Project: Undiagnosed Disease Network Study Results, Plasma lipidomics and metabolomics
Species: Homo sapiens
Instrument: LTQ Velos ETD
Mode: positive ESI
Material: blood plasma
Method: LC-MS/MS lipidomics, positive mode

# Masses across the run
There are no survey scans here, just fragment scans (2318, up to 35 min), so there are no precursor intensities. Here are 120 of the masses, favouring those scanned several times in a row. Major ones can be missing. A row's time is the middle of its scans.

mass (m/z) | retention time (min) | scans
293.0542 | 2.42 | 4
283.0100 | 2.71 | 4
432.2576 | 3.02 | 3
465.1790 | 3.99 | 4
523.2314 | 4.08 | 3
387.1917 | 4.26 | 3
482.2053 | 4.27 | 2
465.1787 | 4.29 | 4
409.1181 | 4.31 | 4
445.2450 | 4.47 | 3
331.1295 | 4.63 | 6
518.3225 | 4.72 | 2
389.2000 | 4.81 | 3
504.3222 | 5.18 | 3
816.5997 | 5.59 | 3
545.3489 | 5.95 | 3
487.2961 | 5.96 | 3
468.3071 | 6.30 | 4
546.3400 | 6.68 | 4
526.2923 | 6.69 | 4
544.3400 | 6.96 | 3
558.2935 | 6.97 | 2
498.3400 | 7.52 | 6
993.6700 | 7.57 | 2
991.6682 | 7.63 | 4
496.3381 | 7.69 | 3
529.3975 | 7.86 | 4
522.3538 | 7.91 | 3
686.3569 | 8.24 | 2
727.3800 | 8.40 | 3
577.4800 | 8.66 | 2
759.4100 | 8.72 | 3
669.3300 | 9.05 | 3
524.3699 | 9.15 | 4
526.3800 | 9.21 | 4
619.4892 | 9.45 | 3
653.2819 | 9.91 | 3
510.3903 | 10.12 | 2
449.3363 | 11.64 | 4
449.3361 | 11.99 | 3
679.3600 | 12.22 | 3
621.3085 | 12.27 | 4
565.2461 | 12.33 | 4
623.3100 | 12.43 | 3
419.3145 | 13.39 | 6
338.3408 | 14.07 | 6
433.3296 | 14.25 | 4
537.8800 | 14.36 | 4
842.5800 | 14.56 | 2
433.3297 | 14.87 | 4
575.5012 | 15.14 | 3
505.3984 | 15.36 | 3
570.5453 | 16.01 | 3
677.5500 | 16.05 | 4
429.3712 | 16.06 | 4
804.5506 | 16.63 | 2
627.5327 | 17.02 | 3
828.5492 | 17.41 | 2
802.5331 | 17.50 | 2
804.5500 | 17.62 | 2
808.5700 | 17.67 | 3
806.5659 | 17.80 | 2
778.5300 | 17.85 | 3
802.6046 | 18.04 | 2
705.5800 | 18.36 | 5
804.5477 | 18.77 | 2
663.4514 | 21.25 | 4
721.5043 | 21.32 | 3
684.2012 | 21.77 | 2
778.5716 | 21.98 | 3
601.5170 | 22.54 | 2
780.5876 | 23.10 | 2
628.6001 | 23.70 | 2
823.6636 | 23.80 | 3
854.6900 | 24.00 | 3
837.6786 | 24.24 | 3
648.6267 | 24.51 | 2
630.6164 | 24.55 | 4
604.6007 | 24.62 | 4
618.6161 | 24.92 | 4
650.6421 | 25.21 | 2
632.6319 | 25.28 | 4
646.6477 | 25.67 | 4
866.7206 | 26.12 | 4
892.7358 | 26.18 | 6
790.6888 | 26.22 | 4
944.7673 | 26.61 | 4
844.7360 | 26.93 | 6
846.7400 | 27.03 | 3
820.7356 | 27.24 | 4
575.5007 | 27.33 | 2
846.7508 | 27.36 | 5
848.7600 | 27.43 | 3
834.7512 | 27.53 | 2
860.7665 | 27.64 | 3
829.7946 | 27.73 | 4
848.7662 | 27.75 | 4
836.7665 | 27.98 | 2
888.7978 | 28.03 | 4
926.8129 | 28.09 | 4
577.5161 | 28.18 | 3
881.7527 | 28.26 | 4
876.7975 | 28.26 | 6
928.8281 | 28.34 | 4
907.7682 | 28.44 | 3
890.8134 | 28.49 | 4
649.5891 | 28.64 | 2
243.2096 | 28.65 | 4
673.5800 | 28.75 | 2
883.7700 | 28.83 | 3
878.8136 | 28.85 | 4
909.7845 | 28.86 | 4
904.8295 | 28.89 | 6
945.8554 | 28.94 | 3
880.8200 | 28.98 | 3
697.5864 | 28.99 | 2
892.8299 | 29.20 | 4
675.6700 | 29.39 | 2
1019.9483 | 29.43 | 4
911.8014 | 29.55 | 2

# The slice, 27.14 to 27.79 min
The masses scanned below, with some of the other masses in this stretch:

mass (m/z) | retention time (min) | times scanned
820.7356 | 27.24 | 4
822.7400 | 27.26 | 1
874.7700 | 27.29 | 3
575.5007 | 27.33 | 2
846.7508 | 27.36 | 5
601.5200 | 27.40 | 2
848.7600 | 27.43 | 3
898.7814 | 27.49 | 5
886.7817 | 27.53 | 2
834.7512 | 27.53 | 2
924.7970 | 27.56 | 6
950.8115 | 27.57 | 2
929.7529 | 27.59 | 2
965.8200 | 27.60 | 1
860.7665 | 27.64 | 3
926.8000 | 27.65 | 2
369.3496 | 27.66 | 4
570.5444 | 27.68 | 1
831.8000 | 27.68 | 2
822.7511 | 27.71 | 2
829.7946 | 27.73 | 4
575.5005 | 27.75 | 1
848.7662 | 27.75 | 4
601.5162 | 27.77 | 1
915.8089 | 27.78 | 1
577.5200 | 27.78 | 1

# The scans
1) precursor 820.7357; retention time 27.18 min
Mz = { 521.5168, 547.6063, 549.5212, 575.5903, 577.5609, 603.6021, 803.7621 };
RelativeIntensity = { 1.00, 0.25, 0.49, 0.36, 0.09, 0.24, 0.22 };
Tentative composition C51H98NO6+. This scan alone may not settle the call. Estimated probability 0.69.
Peaks: 549.5212: C36H69O3+

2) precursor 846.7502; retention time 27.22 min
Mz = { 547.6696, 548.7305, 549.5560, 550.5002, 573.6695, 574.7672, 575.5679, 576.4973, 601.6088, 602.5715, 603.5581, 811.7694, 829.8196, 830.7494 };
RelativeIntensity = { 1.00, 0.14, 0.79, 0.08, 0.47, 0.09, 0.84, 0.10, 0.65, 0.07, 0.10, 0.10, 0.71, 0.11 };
Ion formula C53H100NO6+; adduct and structure open. This scan alone may not settle the call.

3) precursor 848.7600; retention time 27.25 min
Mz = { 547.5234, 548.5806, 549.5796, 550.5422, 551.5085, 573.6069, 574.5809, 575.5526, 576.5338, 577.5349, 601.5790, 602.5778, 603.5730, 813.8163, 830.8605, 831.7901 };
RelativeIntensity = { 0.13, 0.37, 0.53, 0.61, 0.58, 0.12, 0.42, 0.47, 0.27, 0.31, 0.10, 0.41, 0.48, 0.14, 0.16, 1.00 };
Tentative composition C53H100NO6+. The selected precursor is its M+2 isotope peak.

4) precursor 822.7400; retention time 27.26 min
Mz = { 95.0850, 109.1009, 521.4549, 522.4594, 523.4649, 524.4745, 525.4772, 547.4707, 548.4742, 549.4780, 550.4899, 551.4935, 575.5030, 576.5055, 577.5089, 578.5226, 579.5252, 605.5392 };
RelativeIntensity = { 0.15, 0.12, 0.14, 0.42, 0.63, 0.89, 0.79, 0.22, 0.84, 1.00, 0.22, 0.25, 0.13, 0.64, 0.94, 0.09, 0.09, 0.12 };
Tentative composition C51H98NO6+. The selected precursor is its M+2 isotope peak.

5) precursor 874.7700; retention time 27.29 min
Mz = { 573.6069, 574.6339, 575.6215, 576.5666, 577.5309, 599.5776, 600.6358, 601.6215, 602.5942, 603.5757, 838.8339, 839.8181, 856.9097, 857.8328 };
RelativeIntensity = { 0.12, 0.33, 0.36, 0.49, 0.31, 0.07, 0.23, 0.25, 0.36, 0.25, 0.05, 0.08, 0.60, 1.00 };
Tentative composition C55H102NO6+. The selected precursor is its M+2 isotope peak.

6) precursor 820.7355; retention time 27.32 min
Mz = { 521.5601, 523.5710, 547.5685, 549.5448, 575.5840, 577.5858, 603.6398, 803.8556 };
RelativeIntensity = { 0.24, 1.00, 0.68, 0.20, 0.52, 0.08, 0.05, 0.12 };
Ion formula C51H98NO6+; adduct and structure open. This scan alone may not settle the call.

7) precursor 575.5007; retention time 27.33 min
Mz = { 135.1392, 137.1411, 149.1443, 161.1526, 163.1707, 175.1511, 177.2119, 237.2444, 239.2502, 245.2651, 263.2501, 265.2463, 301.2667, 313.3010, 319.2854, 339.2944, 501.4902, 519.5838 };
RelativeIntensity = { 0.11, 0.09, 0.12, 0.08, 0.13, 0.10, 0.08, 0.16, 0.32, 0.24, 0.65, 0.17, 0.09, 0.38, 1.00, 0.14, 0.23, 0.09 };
Ion formula C37H67O4+; adduct and structure open. This scan alone may not settle the call.

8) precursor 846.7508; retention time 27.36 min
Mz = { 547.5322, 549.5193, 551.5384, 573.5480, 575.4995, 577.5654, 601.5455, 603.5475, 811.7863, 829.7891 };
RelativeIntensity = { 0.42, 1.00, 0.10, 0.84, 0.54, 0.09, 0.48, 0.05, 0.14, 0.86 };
Ion formula C53H100NO6+; adduct and structure open. This scan alone may not settle the call.

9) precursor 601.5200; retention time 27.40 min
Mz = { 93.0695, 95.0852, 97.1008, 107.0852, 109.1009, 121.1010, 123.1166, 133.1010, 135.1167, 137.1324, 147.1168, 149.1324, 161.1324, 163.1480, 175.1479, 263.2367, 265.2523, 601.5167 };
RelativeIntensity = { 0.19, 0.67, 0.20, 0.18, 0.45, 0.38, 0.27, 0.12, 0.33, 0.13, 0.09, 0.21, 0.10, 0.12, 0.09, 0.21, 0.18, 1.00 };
Likely formula C39H70O5 ([M+H-H2O]+, ion C39H69O4+). Estimated probability 0.84.
Peaks: 93.0695: C7H9+ | 95.0852: C7H11+ | 97.1008: C7H13+ | 107.0852: C8H11+ | 109.1009: C8H13+ | 121.1010: C9H13+ | 123.1166: C9H15+ | 133.1010: C10H13+ | 135.1167: C10H15+ | 137.1324: C10H17+ | 147.1168: C11H15+ | 149.1324: C11H17+ | 161.1324: C12H17+ | 163.1480: C12H19+ | 175.1479: C13H19+ | 263.2367: C18H31O+ | 265.2523: C18H33O+ | 601.5167: C39H69O4+ (precursor)

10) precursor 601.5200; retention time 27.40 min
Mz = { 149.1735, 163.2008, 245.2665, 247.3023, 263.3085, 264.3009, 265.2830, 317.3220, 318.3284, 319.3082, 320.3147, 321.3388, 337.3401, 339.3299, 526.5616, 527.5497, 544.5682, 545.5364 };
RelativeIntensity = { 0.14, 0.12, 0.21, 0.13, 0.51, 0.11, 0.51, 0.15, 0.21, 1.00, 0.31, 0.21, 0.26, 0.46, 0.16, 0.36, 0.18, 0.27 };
Tentative composition C39H69O4+. This scan alone may not settle the call.

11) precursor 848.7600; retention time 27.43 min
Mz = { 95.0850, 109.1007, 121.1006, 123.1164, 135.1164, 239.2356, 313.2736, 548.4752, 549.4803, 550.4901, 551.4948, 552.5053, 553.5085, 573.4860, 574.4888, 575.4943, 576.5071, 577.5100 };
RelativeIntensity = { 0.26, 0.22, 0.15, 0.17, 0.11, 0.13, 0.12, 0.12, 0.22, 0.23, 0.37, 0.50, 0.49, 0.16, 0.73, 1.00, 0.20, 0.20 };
Ion formula C53H100NO6+; adduct and structure open. The selected precursor is its M+2 isotope peak.

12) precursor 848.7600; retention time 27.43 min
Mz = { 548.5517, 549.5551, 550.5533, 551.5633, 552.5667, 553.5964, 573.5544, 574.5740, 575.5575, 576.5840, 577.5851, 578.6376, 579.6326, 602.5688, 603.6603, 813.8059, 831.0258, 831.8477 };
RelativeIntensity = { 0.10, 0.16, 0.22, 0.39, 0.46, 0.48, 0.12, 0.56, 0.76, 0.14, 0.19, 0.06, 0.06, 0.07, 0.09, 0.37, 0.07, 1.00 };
Tentative composition C53H100NO6+. The selected precursor is its M+2 isotope peak.

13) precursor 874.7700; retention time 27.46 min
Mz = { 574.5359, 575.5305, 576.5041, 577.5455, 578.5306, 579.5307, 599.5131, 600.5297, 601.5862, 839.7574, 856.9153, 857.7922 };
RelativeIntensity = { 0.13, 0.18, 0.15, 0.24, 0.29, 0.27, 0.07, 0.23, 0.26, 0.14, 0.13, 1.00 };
Tentative composition C55H102NO6+. The selected precursor is its M+2 isotope peak.

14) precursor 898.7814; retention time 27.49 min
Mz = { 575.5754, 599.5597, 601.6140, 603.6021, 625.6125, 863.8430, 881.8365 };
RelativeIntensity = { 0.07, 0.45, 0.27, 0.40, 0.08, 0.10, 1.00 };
Tentative composition C57H104NO6+.

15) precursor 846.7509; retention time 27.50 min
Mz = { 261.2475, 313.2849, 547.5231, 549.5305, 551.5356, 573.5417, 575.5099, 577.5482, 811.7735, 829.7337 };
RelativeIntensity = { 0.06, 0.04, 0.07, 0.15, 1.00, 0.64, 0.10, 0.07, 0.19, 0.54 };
Tentative composition C53H100NO6+.

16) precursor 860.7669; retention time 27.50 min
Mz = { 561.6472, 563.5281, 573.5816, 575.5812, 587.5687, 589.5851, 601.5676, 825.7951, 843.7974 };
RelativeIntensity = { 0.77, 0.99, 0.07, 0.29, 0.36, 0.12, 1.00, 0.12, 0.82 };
Tentative composition C54H102NO6+.

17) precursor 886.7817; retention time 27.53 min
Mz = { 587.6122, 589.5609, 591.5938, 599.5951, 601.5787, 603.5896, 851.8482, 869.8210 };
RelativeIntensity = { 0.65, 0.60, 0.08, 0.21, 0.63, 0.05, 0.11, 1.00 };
Tentative composition C56H104NO6+.

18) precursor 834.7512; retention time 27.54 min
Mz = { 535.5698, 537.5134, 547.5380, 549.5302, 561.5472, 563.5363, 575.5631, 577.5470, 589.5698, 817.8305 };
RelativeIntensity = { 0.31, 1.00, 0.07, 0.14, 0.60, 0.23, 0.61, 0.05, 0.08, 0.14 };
Tentative composition C52H100NO6+. Estimated probability 0.64.
Peaks: 563.5363: C37H71O3+

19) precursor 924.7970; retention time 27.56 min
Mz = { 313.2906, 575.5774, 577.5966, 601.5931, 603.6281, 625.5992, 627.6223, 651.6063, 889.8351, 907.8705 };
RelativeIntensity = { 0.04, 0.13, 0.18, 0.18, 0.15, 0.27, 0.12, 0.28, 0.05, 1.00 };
Tentative composition C59H106NO6+.

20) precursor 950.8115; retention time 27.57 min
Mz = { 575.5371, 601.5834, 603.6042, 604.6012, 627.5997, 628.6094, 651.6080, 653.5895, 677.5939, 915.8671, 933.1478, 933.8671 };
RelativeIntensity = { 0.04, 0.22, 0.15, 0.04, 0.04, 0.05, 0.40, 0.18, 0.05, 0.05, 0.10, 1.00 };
Tentative composition C61H108NO6+. This scan alone may not settle the call. Much of the strong signal is not assigned to this ion.

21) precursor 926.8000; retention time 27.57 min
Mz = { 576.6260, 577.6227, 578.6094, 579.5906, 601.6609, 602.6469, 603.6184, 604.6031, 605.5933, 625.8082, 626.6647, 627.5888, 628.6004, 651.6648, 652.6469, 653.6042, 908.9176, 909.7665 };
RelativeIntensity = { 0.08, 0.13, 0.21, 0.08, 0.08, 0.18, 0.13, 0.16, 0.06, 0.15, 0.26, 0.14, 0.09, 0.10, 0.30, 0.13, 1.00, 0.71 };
Tentative composition C59H106NO6+. The selected precursor is its M+2 isotope peak.

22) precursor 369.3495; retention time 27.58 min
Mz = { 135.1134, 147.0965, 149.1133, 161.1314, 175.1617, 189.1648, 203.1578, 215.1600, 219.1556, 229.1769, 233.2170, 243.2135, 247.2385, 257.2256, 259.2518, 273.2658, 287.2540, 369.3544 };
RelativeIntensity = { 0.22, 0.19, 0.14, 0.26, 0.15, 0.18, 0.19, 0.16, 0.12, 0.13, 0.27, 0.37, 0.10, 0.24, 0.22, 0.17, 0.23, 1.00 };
Small ions: 161.1314 C12H17+. Formula: undetermined. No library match.

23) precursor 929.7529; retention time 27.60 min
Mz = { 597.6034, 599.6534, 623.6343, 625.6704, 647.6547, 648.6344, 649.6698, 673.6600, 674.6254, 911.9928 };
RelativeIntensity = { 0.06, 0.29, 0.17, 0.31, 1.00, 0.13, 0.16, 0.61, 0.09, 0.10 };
Ion formula C59H102NaO6+; adduct and structure open. This scan alone may not settle the call.

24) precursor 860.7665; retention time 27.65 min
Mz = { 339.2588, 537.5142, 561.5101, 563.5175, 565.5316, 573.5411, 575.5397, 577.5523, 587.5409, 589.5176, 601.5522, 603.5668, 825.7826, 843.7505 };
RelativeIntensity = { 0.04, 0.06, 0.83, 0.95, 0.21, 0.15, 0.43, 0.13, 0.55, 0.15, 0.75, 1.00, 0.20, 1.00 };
Tentative composition C54H102NO6+. Estimated probability 0.82. Class: Glycerolipids.
Peaks: 573.5411: C35H73O5+ | 575.5397: C38H71O3+ | 577.5523: C38H73O3+ | 587.5409: C39H71O3+ | 589.5176: C38H69O4+ | 601.5522: C40H73O3+ | 603.5668: C40H75O3+

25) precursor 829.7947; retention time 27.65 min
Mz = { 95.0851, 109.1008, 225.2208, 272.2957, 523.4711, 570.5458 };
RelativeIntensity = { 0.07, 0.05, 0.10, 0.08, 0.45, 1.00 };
Small ions: 109.1008 C8H13+, 95.0851 C7H11+. Formula: undetermined. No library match.

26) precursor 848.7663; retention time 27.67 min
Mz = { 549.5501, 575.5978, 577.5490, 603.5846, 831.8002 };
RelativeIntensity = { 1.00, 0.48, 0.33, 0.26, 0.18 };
Tentative composition C53H102NO6+.

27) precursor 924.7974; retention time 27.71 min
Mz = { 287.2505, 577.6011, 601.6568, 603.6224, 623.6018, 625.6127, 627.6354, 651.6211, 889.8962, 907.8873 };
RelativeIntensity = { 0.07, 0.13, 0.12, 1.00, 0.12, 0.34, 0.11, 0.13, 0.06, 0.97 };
Tentative composition C59H106NO6+. Much of the strong signal is not assigned to this ion.

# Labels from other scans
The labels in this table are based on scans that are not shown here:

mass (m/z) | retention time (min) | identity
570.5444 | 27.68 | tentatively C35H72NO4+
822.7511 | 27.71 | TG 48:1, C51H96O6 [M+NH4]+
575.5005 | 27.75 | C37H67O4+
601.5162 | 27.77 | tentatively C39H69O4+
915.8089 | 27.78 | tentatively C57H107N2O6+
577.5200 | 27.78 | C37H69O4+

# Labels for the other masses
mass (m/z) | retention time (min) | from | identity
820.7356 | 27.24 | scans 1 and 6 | tentatively C51H98NO6+
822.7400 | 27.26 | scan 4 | perhaps an isotope peak of C51H98NO6+
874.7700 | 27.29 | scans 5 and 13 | perhaps an isotope peak of C55H102NO6+
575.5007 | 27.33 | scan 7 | probably C37H67O4+
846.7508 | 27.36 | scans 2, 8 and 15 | probably C53H100NO6+
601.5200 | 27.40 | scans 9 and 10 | probably C39H70O5 [M+H-H2O]+
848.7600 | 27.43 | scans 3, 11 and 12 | perhaps an isotope peak of C53H100NO6+
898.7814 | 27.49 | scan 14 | tentatively C57H104NO6+
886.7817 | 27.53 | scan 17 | tentatively C56H104NO6+
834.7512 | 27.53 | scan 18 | tentatively C52H100NO6+
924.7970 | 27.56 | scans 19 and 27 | tentatively C59H106NO6+
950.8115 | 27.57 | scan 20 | tentatively C61H108NO6+ (the spectrum may be mixed)
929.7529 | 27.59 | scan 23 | probably C59H102NaO6+
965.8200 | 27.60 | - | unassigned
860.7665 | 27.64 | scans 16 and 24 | tentatively C54H102NO6+
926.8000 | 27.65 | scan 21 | perhaps an isotope peak of C59H106NO6+
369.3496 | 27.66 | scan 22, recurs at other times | unassigned (perhaps background, or a peak's tail)
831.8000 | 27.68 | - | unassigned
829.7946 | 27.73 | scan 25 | unassigned
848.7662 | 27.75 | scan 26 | tentatively C53H102NO6+